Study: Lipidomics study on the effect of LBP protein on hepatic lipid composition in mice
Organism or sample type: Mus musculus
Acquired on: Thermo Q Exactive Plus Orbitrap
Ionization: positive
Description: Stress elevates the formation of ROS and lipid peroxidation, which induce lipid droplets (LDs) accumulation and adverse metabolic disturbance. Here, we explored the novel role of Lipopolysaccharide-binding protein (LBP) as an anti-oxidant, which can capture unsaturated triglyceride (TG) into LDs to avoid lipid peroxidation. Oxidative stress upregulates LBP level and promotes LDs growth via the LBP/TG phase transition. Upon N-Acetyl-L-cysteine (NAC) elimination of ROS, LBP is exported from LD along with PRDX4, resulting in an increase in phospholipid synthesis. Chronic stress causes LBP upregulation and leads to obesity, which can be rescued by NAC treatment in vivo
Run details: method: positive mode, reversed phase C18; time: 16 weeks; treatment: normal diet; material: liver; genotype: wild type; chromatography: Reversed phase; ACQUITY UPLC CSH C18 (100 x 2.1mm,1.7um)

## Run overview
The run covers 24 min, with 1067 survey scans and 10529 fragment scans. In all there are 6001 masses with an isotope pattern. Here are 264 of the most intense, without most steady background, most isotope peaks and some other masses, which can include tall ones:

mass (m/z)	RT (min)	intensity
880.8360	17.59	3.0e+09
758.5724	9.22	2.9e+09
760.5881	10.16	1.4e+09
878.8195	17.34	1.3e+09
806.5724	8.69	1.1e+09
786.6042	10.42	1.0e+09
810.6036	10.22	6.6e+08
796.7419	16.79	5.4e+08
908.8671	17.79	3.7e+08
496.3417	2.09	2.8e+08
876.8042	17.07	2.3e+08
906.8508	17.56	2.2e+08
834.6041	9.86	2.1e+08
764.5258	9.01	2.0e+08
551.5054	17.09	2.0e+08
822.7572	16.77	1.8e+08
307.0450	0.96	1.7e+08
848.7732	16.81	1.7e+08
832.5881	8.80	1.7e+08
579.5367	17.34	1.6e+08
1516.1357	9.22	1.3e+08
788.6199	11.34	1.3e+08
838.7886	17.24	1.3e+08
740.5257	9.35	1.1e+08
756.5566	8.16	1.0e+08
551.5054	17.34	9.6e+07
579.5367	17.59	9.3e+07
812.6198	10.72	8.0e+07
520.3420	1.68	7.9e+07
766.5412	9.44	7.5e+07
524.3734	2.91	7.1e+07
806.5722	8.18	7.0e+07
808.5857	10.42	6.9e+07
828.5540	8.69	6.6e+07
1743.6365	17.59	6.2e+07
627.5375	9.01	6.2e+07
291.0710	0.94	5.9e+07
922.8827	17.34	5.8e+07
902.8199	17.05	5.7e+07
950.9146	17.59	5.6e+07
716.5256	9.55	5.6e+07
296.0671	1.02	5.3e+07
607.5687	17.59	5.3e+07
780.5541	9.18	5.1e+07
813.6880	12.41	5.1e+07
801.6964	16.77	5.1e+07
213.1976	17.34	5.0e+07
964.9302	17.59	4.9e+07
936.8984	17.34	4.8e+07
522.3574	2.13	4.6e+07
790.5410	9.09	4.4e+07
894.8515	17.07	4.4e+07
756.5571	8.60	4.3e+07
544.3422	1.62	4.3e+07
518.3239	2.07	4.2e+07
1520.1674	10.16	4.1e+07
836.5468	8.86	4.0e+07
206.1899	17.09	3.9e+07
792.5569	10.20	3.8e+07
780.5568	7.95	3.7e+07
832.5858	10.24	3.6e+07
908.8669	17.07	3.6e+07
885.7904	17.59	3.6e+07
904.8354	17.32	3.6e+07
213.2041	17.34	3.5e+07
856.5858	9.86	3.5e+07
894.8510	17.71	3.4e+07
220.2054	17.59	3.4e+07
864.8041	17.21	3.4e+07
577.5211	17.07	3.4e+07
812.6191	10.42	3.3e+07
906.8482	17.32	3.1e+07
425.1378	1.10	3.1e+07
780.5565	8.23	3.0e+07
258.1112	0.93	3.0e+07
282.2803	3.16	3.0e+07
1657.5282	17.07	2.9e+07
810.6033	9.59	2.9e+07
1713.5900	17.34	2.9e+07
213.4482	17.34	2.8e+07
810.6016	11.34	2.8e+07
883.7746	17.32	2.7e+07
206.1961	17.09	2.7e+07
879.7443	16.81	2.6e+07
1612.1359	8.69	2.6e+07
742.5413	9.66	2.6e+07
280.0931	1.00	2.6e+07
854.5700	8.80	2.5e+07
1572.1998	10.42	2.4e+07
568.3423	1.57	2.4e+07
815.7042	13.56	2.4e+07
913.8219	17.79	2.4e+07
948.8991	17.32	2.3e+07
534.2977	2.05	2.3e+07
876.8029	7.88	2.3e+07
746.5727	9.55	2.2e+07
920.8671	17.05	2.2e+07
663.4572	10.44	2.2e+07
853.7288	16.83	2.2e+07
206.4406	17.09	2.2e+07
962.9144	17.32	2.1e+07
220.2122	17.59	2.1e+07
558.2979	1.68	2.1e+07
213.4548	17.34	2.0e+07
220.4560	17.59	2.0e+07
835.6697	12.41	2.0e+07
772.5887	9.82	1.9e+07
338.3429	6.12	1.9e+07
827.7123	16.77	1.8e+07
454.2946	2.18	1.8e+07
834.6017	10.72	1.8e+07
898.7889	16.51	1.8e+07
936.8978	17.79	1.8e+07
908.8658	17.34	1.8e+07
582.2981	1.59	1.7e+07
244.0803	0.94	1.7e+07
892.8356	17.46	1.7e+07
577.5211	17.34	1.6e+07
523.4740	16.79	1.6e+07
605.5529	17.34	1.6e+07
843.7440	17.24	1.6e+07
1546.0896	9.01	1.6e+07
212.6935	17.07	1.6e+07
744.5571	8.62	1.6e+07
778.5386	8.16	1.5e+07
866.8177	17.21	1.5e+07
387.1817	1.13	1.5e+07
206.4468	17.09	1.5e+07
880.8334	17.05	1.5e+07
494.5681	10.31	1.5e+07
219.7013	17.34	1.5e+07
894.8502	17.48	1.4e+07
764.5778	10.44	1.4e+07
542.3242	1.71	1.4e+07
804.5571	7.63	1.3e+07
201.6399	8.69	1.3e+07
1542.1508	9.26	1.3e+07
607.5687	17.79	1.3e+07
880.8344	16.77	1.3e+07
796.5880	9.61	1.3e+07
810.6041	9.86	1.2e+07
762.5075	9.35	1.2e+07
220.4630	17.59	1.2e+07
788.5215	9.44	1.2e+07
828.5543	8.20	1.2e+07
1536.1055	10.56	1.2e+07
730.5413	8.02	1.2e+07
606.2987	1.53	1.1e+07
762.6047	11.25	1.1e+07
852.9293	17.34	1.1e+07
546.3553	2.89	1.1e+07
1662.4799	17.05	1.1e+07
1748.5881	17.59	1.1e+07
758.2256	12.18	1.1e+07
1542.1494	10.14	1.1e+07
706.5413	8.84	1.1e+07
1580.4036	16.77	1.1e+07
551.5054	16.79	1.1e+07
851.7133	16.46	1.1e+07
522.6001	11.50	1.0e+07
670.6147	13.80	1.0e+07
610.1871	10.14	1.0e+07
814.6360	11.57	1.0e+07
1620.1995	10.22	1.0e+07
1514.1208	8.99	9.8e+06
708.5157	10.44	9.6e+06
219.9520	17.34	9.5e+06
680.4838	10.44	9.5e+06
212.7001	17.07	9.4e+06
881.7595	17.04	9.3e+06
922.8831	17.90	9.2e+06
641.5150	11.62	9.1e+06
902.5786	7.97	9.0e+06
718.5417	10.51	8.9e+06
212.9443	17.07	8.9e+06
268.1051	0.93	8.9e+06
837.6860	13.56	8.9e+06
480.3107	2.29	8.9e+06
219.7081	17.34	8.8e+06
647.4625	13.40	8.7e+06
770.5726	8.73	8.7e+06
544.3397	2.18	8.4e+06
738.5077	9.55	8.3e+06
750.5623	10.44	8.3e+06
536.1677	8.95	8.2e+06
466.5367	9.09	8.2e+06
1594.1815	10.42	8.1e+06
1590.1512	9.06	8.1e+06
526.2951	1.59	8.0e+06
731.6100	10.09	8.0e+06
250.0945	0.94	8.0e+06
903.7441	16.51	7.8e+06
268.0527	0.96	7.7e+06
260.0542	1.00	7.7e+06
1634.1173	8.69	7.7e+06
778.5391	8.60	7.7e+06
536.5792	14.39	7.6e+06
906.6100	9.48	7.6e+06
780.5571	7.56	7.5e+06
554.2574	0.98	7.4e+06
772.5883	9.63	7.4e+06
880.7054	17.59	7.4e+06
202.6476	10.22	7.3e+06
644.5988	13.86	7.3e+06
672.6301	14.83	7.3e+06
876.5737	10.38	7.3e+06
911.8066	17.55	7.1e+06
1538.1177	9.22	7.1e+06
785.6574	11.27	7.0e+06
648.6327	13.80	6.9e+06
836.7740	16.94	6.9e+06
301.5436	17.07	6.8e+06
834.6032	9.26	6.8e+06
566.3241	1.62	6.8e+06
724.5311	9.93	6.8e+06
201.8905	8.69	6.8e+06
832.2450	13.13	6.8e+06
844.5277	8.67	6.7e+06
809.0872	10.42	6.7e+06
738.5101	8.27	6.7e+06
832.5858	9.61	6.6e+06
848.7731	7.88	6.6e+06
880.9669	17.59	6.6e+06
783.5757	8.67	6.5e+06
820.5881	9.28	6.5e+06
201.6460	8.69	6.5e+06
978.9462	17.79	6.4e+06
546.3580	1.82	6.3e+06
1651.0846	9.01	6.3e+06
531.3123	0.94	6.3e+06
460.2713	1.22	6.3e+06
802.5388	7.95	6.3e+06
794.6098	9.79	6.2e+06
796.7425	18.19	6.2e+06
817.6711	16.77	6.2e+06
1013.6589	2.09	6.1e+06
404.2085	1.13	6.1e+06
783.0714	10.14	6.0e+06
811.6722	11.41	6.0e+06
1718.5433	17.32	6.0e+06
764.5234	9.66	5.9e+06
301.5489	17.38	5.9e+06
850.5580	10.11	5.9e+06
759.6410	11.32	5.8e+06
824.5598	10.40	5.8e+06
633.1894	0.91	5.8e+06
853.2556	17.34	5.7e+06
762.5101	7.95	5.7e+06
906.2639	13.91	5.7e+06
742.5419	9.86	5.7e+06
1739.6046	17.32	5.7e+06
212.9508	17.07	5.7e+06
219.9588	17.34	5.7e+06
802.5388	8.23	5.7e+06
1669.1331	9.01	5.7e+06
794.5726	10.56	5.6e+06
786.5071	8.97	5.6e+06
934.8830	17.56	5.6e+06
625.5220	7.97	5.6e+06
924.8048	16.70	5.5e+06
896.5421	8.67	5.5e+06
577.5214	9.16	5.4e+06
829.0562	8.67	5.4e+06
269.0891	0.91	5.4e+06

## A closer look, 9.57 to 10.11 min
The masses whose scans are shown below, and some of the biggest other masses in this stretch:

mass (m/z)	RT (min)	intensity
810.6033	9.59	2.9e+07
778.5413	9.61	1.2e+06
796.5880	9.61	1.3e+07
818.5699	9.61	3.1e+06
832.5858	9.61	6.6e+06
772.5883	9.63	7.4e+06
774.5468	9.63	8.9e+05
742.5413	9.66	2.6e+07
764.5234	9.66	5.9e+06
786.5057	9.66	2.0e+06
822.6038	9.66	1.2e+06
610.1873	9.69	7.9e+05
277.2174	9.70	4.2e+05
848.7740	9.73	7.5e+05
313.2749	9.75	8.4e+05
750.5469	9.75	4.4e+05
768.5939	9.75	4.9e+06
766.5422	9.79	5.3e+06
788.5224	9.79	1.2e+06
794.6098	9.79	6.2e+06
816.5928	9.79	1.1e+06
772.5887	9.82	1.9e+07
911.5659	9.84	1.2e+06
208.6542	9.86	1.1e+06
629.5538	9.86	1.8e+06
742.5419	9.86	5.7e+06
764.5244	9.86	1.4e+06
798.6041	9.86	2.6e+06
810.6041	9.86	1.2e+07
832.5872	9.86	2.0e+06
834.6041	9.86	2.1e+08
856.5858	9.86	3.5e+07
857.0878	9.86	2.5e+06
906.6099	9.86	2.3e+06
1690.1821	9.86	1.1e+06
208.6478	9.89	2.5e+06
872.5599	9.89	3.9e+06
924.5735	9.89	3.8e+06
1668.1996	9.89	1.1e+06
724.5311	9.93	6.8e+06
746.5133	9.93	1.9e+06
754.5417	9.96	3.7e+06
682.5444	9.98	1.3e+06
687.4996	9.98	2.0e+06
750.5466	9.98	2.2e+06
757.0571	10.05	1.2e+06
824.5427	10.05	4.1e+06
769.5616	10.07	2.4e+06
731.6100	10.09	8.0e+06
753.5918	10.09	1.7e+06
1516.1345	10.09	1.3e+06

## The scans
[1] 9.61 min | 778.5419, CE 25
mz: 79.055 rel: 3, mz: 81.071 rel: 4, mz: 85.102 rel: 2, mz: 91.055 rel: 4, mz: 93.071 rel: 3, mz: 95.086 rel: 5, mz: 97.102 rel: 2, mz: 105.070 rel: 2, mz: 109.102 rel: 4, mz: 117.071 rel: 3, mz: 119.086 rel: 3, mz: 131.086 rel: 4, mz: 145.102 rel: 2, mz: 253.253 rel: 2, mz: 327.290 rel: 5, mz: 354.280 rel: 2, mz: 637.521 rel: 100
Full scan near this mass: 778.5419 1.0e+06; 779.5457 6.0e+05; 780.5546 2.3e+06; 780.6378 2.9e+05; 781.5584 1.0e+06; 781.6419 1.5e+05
PE 39:6, C44H76NO8P, [M+H]+; phosphatidylethanolamine by its class-specific fragments.

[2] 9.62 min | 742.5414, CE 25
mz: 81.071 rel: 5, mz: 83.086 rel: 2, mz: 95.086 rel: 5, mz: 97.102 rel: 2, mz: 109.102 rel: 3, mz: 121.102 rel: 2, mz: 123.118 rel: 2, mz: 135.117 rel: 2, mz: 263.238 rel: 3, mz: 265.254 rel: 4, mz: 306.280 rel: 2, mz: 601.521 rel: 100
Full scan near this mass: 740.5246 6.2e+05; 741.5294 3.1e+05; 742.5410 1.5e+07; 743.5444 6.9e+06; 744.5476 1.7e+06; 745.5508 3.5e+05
Fragments are those of a phosphatidylethanolamine. Mass fits PE 36:3, C41H76NO8P, as [M+H]+.

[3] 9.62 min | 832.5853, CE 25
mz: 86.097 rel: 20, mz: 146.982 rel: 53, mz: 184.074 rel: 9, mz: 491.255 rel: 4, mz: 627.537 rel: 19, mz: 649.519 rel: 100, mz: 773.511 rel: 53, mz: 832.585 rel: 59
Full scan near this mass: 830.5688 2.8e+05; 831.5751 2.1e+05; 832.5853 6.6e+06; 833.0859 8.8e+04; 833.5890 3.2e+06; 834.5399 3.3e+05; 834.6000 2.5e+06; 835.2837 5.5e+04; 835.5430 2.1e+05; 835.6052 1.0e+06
C46H84NNaO8P+; most likely C46H84NO8P as [M+Na]+. No structure assigned. Estimated probability 0.97. Class: Glycerophospholipids.

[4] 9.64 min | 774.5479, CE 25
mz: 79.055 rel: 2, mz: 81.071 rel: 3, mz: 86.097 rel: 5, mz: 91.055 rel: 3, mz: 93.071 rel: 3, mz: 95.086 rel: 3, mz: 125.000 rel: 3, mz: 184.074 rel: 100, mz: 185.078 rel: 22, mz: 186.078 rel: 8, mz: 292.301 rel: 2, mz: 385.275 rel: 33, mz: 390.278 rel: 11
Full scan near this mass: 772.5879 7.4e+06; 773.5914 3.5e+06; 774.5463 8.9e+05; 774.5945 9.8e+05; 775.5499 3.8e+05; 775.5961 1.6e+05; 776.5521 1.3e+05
Ion formula C45H77NO7P+; adduct and structure open. Estimated probability 0.99. Class: Glycerophospholipids.

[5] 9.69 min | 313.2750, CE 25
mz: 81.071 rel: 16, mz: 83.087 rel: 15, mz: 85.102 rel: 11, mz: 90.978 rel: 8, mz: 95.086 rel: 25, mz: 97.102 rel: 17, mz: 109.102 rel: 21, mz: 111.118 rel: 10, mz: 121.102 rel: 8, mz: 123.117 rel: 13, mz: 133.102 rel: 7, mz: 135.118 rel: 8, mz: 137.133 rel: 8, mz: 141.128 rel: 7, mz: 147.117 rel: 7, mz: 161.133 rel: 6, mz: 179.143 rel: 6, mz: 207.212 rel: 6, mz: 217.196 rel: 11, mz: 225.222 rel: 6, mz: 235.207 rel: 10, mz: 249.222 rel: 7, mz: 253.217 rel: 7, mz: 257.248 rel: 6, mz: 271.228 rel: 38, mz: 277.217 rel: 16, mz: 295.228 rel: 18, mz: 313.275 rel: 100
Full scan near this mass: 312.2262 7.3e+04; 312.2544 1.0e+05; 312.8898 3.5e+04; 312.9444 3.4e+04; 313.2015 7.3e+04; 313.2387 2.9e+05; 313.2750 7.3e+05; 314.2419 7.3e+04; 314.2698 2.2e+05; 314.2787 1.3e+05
Ion formula C19H37O3+; adduct and structure open. Possibly formed in the source. Estimated probability 0.99.

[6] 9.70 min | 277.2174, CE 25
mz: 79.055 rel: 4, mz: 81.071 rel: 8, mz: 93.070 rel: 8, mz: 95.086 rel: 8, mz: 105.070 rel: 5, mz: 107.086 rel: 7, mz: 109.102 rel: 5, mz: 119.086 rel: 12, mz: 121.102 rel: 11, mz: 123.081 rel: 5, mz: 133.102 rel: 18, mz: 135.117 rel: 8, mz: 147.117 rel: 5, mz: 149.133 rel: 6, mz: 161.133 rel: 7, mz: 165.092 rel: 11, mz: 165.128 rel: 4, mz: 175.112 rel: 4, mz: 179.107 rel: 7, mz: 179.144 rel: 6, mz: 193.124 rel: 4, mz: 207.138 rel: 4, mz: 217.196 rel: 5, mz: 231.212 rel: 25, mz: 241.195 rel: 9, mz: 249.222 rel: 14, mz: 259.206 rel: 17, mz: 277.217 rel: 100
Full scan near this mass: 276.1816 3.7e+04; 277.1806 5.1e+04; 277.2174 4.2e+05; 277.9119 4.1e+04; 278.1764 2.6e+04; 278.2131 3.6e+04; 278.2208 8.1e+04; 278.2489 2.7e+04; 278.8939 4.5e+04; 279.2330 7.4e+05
Losses from the precursor: CH2O2 to 231.212. Low-mass fragments fit 133.102 C10H13+, 119.086 C9H11+, 95.086 C7H11+, 93.070 C7H9+, 81.071 C6H9+.

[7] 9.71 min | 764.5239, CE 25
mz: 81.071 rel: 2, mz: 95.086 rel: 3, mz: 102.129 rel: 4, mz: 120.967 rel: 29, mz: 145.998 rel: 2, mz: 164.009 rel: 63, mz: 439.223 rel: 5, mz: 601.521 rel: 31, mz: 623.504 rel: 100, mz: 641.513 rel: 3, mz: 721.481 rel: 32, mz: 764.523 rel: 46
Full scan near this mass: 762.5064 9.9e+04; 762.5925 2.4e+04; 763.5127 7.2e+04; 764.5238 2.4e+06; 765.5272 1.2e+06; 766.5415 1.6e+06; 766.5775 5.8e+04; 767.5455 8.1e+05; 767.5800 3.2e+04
Appears at about the same time as scan 2, and together they fit one molecule, C41H76NO8P, as [M+H]+ there and [M+Na]+ here. That would make the ion C41H76NNaO8P+.

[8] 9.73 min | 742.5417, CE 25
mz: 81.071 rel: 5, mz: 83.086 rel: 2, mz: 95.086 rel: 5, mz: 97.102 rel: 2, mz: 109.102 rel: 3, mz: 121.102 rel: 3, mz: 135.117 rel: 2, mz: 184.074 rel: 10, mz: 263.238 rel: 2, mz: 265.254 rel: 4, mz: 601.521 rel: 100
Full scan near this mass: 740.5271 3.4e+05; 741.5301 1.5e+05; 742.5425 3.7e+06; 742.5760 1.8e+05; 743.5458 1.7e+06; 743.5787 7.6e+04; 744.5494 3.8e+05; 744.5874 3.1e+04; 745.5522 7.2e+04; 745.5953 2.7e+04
Ion formula C41H77NO8P+; adduct and structure open.

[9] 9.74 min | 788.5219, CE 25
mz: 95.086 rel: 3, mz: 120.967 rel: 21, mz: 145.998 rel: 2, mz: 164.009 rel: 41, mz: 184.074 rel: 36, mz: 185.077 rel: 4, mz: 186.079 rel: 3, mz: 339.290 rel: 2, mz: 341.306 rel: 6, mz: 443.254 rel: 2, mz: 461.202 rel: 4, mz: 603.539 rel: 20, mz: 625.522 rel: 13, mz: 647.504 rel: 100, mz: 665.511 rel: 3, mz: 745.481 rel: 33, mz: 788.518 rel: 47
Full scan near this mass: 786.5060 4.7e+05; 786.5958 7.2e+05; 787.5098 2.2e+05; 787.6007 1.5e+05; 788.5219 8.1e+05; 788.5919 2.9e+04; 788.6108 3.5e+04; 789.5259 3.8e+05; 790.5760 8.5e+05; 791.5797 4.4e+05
Tentative composition C43H76NNaO8P+.

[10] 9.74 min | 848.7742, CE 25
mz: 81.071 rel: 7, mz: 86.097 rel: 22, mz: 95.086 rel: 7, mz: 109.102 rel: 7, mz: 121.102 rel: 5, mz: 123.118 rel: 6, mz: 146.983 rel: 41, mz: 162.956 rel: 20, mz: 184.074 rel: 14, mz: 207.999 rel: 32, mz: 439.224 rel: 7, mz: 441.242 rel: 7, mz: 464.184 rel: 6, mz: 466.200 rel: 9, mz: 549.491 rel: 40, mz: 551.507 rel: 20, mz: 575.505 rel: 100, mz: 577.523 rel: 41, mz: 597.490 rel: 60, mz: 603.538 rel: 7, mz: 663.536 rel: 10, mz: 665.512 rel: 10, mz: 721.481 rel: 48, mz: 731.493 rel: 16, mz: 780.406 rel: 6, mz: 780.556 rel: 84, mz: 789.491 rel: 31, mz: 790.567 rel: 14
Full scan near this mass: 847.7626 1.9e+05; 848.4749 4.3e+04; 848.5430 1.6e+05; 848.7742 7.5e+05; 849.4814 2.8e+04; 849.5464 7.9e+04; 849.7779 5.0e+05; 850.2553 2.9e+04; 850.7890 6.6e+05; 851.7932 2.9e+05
Tentative composition C53H102NO6+.

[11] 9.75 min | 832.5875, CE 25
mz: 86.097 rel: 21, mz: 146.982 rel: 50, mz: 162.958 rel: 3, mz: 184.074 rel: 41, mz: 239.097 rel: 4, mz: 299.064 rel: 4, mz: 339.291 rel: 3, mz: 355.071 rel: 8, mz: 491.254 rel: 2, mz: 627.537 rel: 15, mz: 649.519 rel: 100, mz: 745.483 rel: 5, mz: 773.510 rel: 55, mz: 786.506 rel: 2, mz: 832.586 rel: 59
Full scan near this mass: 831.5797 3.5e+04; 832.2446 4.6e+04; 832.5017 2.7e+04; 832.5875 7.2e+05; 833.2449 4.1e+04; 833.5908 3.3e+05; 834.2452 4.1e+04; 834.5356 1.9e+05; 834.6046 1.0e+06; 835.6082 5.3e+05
Ion formula C46H84NNaO8P+; adduct and structure open.

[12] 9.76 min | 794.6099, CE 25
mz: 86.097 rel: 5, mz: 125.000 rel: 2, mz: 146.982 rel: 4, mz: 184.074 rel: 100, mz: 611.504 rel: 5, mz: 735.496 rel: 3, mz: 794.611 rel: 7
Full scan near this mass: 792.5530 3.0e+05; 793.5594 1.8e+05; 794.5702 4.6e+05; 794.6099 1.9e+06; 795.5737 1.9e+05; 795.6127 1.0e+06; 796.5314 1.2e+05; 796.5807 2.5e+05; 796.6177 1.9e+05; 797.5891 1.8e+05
C46H85NO7P+; most likely C46H84NO7P as [M+H]+. No structure assigned. Estimated probability 0.95. Class: Glycerophospholipids.

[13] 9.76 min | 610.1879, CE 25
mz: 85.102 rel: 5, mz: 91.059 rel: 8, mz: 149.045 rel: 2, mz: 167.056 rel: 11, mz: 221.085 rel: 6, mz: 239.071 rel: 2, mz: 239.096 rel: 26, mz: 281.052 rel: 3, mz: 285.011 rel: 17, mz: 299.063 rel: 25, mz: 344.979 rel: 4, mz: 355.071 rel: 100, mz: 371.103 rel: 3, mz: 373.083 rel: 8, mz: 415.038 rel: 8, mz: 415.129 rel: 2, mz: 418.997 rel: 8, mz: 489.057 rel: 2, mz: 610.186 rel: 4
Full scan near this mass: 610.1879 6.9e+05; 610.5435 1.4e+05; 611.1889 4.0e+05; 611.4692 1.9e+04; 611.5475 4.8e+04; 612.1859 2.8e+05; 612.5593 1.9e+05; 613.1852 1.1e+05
Reads as siloxane background ion. Estimated probability 0.95.

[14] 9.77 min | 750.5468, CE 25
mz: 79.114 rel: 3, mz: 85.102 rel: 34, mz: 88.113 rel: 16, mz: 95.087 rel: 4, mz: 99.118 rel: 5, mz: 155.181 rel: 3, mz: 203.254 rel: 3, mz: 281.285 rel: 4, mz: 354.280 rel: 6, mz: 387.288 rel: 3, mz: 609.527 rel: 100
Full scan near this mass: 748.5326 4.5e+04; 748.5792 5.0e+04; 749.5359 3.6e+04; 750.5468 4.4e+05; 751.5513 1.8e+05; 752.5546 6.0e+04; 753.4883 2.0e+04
Ion formula C43H77NO7P+; adduct and structure open.

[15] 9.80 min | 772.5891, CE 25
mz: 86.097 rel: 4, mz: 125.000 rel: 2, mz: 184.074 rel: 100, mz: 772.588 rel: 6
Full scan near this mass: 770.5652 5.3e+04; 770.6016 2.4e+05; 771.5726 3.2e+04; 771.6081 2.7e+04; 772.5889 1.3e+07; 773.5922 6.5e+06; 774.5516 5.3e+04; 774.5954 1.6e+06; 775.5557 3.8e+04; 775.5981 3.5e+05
C43H83NO8P+; most likely C43H82NO8P as [M+H]+. No structure assigned. Estimated probability 0.99. Class: Glycerophospholipids.

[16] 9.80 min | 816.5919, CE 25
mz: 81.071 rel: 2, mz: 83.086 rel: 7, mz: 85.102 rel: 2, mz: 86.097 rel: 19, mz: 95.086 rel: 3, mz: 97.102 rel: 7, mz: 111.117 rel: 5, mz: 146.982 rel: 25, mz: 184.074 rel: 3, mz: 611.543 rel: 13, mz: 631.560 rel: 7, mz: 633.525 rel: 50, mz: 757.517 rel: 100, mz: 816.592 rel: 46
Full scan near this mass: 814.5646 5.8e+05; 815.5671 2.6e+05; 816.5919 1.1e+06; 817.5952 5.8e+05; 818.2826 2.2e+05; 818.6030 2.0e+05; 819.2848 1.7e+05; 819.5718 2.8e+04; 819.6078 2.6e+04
Appears at about the same time as scan 12, and the two masses fit one molecule, C46H84NO7P, as [M+H]+ there and [M+Na]+ here. That would make the ion C46H84NNaO7P+.

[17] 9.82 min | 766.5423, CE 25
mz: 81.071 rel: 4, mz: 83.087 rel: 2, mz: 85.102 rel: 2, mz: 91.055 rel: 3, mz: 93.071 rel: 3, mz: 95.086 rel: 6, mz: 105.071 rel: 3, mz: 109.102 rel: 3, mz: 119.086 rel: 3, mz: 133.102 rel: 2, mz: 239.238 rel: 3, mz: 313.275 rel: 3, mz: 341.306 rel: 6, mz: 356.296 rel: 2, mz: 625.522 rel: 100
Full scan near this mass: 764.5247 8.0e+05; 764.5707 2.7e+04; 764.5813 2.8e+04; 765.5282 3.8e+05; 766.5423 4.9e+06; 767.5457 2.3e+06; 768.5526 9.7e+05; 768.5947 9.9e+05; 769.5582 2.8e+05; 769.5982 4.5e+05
phosphatidylethanolamine; PE 38:5; C43H76NO8P; [M+H]+.

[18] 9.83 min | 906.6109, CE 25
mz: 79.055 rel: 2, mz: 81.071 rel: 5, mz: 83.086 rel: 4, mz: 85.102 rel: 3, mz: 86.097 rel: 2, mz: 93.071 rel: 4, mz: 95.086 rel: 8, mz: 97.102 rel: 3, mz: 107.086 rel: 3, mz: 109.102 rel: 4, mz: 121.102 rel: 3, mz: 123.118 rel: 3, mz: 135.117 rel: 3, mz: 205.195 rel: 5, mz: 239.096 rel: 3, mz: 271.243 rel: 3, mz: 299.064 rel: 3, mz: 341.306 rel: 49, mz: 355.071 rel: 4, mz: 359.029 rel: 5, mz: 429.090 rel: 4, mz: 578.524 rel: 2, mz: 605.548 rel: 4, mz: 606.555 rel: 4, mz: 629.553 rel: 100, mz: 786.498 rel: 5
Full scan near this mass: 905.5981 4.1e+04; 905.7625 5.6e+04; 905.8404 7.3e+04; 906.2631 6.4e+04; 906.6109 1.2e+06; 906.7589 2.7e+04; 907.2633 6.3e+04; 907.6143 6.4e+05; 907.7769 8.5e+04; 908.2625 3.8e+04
Lipid: PI 38:3 (C47H85O13P, [M+NH4]+).

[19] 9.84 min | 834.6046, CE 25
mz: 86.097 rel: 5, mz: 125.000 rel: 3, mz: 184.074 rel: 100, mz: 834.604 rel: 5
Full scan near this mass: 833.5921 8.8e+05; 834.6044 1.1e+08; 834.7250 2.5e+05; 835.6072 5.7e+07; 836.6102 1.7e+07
C48H85NO8P+; most likely C48H84NO8P as [M+H]+. No structure assigned. Estimated probability 1.00. Class: Glycerophospholipids.

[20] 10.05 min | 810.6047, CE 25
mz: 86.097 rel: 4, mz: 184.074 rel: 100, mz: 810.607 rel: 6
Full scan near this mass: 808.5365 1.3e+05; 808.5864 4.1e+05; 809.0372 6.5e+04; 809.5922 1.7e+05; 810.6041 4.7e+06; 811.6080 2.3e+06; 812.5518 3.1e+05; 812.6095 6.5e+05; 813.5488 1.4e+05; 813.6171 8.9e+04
C46H85NO8P+; most likely C46H84NO8P as [M+H]+. No structure assigned. Estimated probability 1.00. Class: Glycerophospholipids.

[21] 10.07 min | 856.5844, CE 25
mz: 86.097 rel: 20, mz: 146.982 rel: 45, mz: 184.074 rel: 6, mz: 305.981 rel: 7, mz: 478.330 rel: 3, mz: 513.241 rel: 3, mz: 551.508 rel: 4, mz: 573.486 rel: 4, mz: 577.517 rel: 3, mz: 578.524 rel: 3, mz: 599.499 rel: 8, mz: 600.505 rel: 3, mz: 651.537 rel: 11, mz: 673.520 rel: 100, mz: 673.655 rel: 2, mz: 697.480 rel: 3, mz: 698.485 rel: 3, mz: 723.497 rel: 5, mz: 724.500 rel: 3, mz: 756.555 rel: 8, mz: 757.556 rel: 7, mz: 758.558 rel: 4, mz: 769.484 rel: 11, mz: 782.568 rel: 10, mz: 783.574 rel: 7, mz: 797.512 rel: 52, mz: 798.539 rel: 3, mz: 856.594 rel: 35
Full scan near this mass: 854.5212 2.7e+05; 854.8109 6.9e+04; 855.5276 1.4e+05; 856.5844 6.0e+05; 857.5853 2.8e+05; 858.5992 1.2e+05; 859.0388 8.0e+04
This mass peaks at the same time as that of scan 19, and the two masses fit one molecule, C48H84NO8P, as [M+H]+ there and [M+Na]+ here. [M+Na]+ of PC 40:6, C48H84NO8P. Estimated probability 0.92.

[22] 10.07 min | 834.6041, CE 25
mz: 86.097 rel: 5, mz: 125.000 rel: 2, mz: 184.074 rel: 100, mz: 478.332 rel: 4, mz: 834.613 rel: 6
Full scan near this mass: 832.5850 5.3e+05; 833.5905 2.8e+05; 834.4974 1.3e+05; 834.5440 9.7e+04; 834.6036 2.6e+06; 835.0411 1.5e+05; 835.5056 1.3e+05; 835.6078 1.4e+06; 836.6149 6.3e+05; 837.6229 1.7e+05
Appears at about the same time as scan 21, and together they fit one molecule, C48H84NO8P, as [M+Na]+ there and [M+H]+ here. PC 40:6, C48H84NO8P, [M+H]+; phosphatidylcholine by its class-specific fragments. Only the total of carbons and double bonds is known.

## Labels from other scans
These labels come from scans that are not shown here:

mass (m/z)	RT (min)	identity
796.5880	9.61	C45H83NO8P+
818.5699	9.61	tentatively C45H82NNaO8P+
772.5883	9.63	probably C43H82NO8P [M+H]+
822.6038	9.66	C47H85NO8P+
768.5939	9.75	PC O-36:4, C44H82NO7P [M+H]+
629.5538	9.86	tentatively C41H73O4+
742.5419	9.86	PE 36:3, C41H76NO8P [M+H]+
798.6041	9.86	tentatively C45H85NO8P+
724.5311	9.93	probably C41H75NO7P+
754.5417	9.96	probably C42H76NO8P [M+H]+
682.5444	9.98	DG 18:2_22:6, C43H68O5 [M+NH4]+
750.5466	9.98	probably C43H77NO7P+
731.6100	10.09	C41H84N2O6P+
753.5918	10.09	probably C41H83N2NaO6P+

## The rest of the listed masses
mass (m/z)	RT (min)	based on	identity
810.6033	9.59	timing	probably [M+H]+ of the molecule that gives 832.5858 (C46H84NO8P)
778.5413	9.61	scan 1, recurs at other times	PE 39:6, C44H76NO8P [M+H]+ (perhaps background, or a peak's tail)
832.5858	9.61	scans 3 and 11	probably C46H84NO8P [M+Na]+
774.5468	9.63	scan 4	C45H77NO7P+
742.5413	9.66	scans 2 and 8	PE 36:3, C41H76NO8P [M+H]+
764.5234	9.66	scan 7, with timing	probably [M+Na]+ of the molecule that gives 742.5413 (PE 36:3)
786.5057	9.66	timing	probably [M+2Na-H]+ of the molecule that gives 742.5413 (PE 36:3)
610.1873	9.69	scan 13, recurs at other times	probably a siloxane background ion (perhaps background, or a peak's tail)
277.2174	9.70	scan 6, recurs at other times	unlabelled (perhaps background, or a peak's tail)
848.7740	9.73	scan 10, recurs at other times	tentatively C53H102NO6+ (perhaps background, or a peak's tail)
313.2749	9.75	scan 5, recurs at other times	C19H37O3+ (perhaps background, or a peak's tail)
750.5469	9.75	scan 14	probably C43H77NO7P+
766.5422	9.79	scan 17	PE 38:5, C43H76NO8P [M+H]+
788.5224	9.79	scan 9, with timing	probably [M+Na]+ of the molecule that gives 766.5422 (PE 38:5)
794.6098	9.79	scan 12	probably C46H84NO7P [M+H]+
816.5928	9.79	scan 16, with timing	probably [M+Na]+ of the molecule that gives 794.6098 (C46H84NO7P)
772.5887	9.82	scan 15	probably C43H82NO8P [M+H]+
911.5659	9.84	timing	probably [M+Na]+ of the molecule that gives 906.6099 (PI 38:3)
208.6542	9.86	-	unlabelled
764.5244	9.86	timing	probably [M+Na]+ of the molecule that gives 742.5419 (PE 36:3)
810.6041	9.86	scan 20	probably C46H84NO8P [M+H]+
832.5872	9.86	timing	probably [M+Na]+ of the molecule that gives 810.6041 (C46H84NO8P)
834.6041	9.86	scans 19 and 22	PC 40:6, C48H84NO8P [M+H]+
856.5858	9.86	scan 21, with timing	probably [M+Na]+ of the molecule that gives 834.6041 (PC 40:6)
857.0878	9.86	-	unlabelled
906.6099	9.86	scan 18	PI 38:3, C47H85O13P [M+NH4]+
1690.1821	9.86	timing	probably [2M+Na]+ of the molecule that gives 834.6041 (PC 40:6)
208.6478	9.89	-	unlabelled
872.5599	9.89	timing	probably [M+K]+ of the molecule that gives 834.6041 (PC 40:6)
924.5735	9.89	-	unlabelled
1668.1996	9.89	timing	probably [2M+H]+ of the molecule that gives 834.6041 (PC 40:6)
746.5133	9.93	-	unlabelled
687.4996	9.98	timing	probably [M+Na]+ of the molecule that gives 682.5444 (DG 18:2_22:6)
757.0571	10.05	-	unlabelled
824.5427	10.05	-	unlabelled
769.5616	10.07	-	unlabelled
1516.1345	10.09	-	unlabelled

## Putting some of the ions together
- At 9.61 min, 2 masses probably come from one molecule, C46H84NO8P: 832.5858 [M+Na]+ and 810.6033 [M+H]+.
- At 9.66 min, 3 masses probably come from one molecule, PE 36:3 (C41H76NO8P): 742.5413 [M+H]+, 764.5234 [M+Na]+ and 786.5057 [M+2Na-H]+.
- At 9.79 min, 2 masses probably come from one molecule, PE 38:5 (C43H76NO8P): 766.5422 [M+H]+ and 788.5224 [M+Na]+.
- At 9.79 min, 2 masses probably come from one molecule, C46H84NO7P: 794.6098 [M+H]+ and 816.5928 [M+Na]+.
- At 9.86 min, 5 masses probably come from one molecule, PC 40:6 (C48H84NO8P): 834.6041 [M+H]+, 856.5858 [M+Na]+, 872.5599 [M+K]+, 1668.1996 [2M+H]+ and 1690.1821 [2M+Na]+.
- At 9.86 min, 2 masses probably come from one molecule, PI 38:3 (C47H85O13P): 906.6099 [M+NH4]+ and 911.5659 [M+Na]+.
- At 9.86 min, 2 masses probably come from one molecule, PE 36:3 (C41H76NO8P): 742.5419 [M+H]+ and 764.5244 [M+Na]+.
- At 9.86 min, 2 masses probably come from one molecule, C46H84NO8P: 810.6041 [M+H]+ and 832.5872 [M+Na]+.
- At 9.98 min, 2 masses probably come from one molecule, DG 18:2_22:6 (C43H68O5): 682.5444 [M+NH4]+ and 687.4996 [M+Na]+.